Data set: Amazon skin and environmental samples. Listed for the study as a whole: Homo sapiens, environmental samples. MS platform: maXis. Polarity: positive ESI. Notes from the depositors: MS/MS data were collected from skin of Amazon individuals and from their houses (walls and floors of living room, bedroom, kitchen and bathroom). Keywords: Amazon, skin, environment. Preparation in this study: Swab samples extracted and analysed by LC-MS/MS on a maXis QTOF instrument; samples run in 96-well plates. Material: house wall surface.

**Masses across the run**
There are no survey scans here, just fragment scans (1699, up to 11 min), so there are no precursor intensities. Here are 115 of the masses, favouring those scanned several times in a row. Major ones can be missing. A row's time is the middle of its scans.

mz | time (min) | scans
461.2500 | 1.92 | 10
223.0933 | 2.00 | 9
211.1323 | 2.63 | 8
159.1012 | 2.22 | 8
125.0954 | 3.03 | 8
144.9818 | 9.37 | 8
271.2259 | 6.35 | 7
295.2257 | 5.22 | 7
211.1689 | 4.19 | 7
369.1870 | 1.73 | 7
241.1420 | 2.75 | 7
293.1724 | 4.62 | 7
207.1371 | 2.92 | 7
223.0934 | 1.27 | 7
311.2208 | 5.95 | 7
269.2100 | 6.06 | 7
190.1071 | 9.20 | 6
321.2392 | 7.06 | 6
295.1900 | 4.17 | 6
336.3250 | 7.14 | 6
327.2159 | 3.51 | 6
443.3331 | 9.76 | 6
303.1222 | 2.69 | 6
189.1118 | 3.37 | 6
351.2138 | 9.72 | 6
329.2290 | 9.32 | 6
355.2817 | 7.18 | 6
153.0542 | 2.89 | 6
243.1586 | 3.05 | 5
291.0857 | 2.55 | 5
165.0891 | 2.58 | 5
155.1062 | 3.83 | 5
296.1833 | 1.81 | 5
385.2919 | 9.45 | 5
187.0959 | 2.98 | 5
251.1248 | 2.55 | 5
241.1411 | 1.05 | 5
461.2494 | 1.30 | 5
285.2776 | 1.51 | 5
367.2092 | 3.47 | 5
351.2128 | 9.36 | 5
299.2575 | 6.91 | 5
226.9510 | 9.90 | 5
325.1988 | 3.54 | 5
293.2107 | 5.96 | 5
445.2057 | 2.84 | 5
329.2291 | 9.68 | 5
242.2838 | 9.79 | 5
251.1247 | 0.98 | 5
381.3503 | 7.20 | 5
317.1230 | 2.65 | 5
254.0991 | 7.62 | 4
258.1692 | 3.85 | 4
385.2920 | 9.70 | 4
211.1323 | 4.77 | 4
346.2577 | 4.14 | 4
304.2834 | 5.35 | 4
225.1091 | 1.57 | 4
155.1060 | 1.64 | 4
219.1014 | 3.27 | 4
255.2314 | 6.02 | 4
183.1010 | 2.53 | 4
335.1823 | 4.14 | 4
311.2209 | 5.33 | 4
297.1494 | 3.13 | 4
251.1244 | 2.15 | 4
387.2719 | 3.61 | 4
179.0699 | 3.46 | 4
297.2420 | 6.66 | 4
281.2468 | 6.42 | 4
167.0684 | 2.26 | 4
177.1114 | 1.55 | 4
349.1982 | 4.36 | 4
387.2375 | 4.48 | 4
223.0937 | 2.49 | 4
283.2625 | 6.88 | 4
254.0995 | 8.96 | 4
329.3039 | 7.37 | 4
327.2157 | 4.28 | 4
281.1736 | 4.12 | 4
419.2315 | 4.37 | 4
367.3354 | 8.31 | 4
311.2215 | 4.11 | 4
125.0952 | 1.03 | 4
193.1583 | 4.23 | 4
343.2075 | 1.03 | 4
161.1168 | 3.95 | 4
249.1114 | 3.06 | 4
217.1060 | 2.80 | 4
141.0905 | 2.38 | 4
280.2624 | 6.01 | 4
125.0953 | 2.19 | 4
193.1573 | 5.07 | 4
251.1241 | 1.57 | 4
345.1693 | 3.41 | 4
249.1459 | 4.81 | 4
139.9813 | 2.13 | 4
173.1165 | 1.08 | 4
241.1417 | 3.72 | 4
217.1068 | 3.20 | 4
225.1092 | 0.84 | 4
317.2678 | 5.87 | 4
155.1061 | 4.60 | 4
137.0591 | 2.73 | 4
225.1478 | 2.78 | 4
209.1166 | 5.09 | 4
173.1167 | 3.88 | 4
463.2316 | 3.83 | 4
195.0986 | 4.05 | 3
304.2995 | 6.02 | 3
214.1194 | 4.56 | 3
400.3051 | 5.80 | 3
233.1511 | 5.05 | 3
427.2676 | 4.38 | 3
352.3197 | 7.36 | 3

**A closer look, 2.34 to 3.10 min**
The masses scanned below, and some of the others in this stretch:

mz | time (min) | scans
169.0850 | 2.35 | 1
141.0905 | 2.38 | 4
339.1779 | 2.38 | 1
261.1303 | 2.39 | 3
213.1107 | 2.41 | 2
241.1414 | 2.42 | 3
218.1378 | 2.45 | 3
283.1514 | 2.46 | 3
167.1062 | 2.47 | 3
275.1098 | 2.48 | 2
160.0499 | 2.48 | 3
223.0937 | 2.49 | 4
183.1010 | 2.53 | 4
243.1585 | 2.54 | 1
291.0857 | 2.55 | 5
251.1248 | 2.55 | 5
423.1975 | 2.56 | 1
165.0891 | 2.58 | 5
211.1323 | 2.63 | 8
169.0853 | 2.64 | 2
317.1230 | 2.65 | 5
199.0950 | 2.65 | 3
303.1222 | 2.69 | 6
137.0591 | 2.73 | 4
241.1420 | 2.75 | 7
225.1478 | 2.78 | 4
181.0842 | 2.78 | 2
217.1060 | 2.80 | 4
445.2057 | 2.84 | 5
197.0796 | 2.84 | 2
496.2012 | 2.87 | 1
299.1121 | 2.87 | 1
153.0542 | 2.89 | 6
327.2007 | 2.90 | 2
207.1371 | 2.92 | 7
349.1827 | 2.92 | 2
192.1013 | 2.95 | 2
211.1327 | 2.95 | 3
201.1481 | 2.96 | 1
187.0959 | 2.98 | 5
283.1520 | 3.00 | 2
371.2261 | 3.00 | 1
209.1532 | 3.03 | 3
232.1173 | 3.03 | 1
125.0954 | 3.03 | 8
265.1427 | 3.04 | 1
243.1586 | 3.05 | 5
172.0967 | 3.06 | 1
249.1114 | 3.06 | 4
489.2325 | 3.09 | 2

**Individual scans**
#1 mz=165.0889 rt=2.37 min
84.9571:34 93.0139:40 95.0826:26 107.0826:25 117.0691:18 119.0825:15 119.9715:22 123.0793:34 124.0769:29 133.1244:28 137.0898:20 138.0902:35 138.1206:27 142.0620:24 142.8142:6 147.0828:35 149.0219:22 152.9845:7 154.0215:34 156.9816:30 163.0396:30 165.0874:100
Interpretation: Best ion formula, uncertain: C8H14NaO2+. Some main peaks are unassigned, so the spectrum may be mixed.

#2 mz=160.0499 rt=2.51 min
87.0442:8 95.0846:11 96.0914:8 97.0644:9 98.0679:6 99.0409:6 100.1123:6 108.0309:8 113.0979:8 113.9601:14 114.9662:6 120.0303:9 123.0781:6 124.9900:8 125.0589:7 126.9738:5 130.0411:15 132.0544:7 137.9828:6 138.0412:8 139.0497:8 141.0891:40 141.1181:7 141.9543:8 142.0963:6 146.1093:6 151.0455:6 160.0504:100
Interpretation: Losses from the precursor: CO to 132.0544. Fragments with one fitting formula: 87.0442 C4H7O2+. Formula: undetermined. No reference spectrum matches.

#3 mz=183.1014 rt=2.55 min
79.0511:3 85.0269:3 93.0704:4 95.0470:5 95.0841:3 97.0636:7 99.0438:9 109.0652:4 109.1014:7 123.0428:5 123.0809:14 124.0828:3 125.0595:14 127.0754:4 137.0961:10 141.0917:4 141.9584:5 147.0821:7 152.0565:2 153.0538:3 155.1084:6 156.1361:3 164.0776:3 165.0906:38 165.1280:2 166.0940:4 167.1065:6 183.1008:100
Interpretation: The ion is C10H15O3+. (p = 1.00).
Peak assignments: 93.0704 C7H9+ loss of C3H6O3; 99.0438 C5H7O2+ loss of C5H8O; 109.0652 C7H9O+ loss of C3H6O2; 109.1014 C8H13+ loss of C2H2O3; 123.0809 C8H11O+ loss of C2H4O2; 125.0595 C7H9O2+ loss of C3H6O; 127.0754 C7H11O2+ loss of C3H4O; 137.0961 C9H13O+ loss of CH2O2; 141.0917 C8H13O2+ loss of C2H2O; 153.0538 C8H9O3+ loss of C2H6; 165.0906 C10H13O2+ loss of H2O; 183.1008 precursor

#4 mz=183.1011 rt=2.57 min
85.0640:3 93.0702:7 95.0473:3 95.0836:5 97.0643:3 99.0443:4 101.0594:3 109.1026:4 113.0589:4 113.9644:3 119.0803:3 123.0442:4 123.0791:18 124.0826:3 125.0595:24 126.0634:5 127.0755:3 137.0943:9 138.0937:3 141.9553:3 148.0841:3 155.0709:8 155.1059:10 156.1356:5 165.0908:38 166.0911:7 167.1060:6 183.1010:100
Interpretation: C10H15O3+; most likely C10H14O3 as [M+H]+. No structure assigned. (p = 0.91).
Peak assignments: 85.0640 C5H9O+ loss of C5H6O2; 93.0702 C7H9+ loss of C3H6O3; 97.0643 C6H9O+ loss of C4H6O2; 99.0443 C5H7O2+ loss of C5H8O; 101.0594 C5H9O2+ loss of C5H6O; 113.0589 C6H9O2+ loss of C4H6O; 123.0442 C7H7O2+ loss of C3H8O; 125.0595 C7H9O2+ loss of C3H6O; 127.0755 C7H11O2+ loss of C3H4O; 155.0709 C8H11O3+ loss of C2H4; 155.1059 C9H15O2+ loss of CO; 165.0908 C10H13O2+ loss of H2O; 183.1010 precursor

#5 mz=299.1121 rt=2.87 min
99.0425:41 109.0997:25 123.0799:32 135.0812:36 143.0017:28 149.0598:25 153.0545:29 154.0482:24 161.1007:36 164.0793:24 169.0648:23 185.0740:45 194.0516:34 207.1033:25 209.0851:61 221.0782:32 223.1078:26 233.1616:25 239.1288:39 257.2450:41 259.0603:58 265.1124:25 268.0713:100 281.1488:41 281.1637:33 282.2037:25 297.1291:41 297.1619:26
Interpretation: Best ion formula, uncertain: C14H19O7+. May be an in-source fragment. Some main peaks are unassigned, so the spectrum may be mixed.

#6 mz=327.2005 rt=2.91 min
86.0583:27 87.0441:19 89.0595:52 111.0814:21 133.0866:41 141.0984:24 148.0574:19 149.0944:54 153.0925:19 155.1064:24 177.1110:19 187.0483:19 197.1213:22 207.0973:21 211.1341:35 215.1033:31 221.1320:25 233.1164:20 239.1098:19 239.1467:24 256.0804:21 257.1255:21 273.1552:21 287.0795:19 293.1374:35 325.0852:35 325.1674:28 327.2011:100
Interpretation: Best ion formula, uncertain: C14H31O8+.

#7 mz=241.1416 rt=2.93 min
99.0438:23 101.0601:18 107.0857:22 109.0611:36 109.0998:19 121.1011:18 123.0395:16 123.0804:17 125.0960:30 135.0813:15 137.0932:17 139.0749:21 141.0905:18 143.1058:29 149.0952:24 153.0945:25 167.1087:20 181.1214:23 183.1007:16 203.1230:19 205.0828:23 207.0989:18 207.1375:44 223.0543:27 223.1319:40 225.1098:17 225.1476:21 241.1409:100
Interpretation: Best ion formula, uncertain: C11H22NaO4+.

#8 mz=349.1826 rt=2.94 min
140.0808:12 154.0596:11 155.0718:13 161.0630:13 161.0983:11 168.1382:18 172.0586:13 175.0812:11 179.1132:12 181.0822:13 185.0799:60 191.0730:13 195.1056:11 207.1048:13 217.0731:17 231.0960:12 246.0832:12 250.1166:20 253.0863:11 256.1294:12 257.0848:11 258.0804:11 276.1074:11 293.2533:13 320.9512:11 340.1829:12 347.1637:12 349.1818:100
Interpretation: Best ion formula, uncertain: C14H30NaO8+. This ion alone may not settle the call.

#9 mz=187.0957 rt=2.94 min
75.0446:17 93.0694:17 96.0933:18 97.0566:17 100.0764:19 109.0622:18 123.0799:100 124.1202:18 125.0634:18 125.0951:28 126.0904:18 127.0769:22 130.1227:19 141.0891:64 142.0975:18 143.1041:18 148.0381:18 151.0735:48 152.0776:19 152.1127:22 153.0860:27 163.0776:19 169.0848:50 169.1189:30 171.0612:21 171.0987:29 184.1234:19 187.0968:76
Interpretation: The ion is C9H15O4+. This scan alone may not settle the call.

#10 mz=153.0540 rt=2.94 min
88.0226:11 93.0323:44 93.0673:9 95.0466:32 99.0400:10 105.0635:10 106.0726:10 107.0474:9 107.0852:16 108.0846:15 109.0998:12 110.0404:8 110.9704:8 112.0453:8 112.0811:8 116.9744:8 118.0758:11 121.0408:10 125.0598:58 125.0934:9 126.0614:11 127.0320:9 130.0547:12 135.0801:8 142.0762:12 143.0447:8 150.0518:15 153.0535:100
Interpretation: Best ion formula, uncertain: C8H9O3+.

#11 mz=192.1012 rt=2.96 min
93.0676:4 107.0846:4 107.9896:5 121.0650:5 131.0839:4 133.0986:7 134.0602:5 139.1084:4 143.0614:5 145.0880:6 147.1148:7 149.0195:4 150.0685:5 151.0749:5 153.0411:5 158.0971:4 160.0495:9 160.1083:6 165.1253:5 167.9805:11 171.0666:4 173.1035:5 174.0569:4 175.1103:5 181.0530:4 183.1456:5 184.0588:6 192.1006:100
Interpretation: Best ion formula, uncertain: C11H14NO2+. This scan alone may not settle the call.

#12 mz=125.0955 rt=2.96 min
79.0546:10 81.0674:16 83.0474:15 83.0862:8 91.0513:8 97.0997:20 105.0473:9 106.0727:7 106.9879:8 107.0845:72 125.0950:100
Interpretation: Best ion formula, uncertain: C8H13O+. This scan alone may not settle the call.

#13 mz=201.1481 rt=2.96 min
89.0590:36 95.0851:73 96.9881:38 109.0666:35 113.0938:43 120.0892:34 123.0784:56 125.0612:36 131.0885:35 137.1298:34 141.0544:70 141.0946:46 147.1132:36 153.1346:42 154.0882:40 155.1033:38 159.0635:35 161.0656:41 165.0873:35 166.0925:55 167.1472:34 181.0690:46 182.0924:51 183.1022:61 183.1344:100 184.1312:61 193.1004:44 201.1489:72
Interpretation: Best ion formula, uncertain: C11H21O3+. This scan alone may not settle the call. Some main peaks are unassigned, so the spectrum may be mixed.

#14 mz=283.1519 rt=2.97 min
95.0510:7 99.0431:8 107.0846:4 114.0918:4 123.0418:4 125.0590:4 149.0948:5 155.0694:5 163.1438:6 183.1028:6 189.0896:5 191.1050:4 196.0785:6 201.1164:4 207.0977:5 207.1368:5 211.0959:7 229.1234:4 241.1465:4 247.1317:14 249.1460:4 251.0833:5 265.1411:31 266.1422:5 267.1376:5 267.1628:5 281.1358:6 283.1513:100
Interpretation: Best ion formula, uncertain: C13H24NaO5+.

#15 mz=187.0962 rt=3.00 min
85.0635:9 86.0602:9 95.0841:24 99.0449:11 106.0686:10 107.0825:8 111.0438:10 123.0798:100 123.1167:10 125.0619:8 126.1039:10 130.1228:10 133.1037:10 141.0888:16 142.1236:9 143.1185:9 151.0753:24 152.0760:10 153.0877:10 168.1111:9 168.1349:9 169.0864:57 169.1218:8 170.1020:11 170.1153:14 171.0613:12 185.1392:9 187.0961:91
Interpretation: The ion is C9H15O4+. (p = 0.98).
Peak assignments: 99.0449 C5H7O2+ loss of C4H8O2; 111.0438 C6H7O2+ loss of C3H8O2; 123.0798 C8H11O+ loss of CH2O2 + H2O; 151.0753 C9H11O2+ loss of 2 H2O; 169.0864 C9H13O3+ loss of H2O; 187.0961 precursor

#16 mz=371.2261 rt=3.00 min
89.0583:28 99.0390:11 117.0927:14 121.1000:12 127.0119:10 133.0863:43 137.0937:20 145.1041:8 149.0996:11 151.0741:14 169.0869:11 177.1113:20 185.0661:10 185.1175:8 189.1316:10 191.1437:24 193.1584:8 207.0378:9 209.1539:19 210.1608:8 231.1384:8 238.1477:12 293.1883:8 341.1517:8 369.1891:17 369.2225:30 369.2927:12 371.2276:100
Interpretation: Best ion formula, uncertain: C16H35O9+. This scan alone may not settle the call.

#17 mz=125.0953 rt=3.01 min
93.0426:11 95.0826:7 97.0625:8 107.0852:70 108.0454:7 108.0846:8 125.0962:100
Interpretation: C8H13O+; most likely C8H12O as [M+H]+. No structure assigned. (p = 0.92).
Peak assignments: 107.0852 C8H11+ loss of H2O; 125.0962 precursor

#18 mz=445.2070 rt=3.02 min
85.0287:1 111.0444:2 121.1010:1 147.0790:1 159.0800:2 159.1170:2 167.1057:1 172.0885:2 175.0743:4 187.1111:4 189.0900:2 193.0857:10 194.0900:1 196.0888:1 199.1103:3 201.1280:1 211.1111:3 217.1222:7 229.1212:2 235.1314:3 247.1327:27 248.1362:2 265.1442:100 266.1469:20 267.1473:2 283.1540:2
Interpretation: Level 2: C21H32O10 | [M+H]+ | C(=CC(C)=CC(=O)O)C1(O)C2(C)COC1(C)CC(OC1OC(CO)C(O)C(O)C1O)C2 Stereochemistry is not determined. Class: Lipids and lipid-like molecules / Prenol lipids.
Peak assignments: 85.0287 C4H5O2+; 111.0444 C6H7O2+; 167.1057 C10H15O2+; 187.1111 C13H15O+; 193.0857 C11H13O3+; 211.1111 C15H15O+; 217.1222 C14H17O2+; 229.1212 C15H17O2+; 235.1314 C14H19O3+; 247.1327 C15H19O3+ loss of C6H14O7; 265.1442 C15H21O4+ loss of C6H12O6

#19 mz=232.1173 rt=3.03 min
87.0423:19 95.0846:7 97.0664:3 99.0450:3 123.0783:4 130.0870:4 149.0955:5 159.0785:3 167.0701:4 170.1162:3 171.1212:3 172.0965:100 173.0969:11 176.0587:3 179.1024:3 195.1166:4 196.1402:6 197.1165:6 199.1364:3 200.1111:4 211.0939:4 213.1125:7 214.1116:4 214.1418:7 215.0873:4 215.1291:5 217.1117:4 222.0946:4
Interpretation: Best ion formula, uncertain: C10H18NO5+. (p = 0.57).
Peak assignments: 95.0846 C7H11+ loss of C3H7NO5; 172.0965 C8H14NO3+ loss of C2H4O2

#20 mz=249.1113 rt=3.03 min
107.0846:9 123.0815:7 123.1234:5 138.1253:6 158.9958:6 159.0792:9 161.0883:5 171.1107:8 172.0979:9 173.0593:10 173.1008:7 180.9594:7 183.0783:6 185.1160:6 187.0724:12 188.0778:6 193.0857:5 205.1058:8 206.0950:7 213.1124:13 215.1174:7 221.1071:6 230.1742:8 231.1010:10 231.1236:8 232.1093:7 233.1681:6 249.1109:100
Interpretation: Best ion formula, uncertain: C14H17O4+. This scan alone may not settle the call.

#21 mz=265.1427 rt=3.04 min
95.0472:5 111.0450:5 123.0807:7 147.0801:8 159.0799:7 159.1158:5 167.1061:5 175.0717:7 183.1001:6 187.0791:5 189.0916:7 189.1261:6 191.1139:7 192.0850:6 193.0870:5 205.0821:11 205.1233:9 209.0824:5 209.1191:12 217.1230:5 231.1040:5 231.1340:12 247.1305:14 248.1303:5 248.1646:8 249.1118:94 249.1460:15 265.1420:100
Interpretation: The ion is C15H21O4+. This scan alone may not settle the call. (p = 0.96).
Peak assignments: 111.0450 C6H7O2+ loss of C9H14O2; 123.0807 C8H11O+ loss of C7H10O3; 147.0801 C10H11O+ loss of C5H10O3; 159.0799 C11H11O+ loss of C4H10O3; 159.1158 C12H15+ loss of C3H6O4; 167.1061 C10H15O2+ loss of C5H6O2; 189.0916 C12H13O2+ loss of C3H8O2; 193.0870 C11H13O3+ loss of C4H8O; 205.1233 C13H17O2+ loss of C2H4O2; 217.1230 C14H17O2+ loss of CH4O2; 249.1118 C14H17O4+ loss of CH4; 265.1420 precursor

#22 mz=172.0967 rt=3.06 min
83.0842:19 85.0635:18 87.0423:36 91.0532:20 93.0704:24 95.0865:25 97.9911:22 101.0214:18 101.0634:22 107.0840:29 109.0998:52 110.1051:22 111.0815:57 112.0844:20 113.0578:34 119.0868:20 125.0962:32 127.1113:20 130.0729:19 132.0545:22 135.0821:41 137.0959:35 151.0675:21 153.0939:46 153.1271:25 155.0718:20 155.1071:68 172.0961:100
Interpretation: C8H14NO3+; most likely C8H13NO3 as [M+H]+. No structure assigned. Some main peaks are unassigned, so the spectrum may be mixed.

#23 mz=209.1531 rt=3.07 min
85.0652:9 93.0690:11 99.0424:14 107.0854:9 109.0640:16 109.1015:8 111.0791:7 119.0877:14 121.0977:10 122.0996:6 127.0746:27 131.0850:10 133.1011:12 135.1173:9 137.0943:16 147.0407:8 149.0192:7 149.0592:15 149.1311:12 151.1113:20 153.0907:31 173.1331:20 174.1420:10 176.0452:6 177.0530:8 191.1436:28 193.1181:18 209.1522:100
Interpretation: C13H21O2+; most likely C13H20O2 as [M+H]+. No structure assigned.

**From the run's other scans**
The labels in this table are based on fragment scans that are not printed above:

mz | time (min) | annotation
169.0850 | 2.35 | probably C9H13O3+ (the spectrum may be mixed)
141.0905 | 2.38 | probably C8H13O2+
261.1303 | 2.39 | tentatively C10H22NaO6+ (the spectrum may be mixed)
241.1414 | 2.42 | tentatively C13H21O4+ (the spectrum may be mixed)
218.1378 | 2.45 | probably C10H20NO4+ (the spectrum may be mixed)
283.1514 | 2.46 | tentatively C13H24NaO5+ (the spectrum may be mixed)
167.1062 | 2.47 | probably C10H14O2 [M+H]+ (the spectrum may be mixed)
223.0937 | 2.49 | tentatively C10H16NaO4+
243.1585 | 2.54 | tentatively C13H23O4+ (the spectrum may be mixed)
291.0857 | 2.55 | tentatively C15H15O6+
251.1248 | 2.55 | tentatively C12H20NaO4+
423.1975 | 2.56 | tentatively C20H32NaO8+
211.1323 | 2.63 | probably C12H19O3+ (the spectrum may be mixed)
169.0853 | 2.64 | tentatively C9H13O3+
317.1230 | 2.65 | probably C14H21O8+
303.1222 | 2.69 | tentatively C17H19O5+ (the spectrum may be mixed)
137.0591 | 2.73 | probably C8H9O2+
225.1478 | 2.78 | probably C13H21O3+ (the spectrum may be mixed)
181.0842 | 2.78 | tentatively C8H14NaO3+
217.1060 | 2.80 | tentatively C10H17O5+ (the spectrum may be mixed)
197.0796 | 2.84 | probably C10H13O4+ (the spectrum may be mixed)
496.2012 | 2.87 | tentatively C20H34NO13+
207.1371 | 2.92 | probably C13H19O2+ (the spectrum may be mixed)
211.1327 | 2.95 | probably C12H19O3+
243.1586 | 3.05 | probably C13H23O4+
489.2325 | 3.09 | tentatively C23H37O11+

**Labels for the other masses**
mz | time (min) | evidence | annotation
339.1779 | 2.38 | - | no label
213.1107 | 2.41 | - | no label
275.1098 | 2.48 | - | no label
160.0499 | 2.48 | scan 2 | no label
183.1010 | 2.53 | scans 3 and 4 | probably C10H14O3 [M+H]+
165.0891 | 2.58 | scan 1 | tentatively C8H14NaO2+ (the spectrum may be mixed)
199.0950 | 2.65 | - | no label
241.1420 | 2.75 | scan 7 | tentatively C11H22NaO4+
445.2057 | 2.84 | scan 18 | putatively CC(C=CC1(O)C2(C)COC1(C)CC(OC1OC(CO)C(O)C(O)C1O)C2)=CC(=O)O or an isomer, C21H32O10 [M+H]+
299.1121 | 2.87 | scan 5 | tentatively C14H19O7+ (the spectrum may be mixed)
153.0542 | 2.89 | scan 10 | tentatively C8H9O3+
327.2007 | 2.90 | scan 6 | tentatively C14H31O8+
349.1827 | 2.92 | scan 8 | tentatively C14H30NaO8+
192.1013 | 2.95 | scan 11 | tentatively C11H14NO2+
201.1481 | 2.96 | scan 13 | tentatively C11H21O3+ (the spectrum may be mixed)
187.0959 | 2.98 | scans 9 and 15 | probably C9H15O4+
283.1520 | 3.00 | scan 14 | tentatively C13H24NaO5+
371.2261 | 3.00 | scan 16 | tentatively C16H35O9+
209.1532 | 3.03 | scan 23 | probably C13H20O2 [M+H]+
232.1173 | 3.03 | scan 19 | tentatively C10H18NO5+
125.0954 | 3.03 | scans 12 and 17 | probably C8H12O [M+H]+
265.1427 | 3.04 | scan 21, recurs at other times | probably C15H21O4+ (perhaps background, or a peak's tail)
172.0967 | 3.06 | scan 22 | probably C8H13NO3 [M+H]+ (the spectrum may be mixed)
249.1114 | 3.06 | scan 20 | tentatively C14H17O4+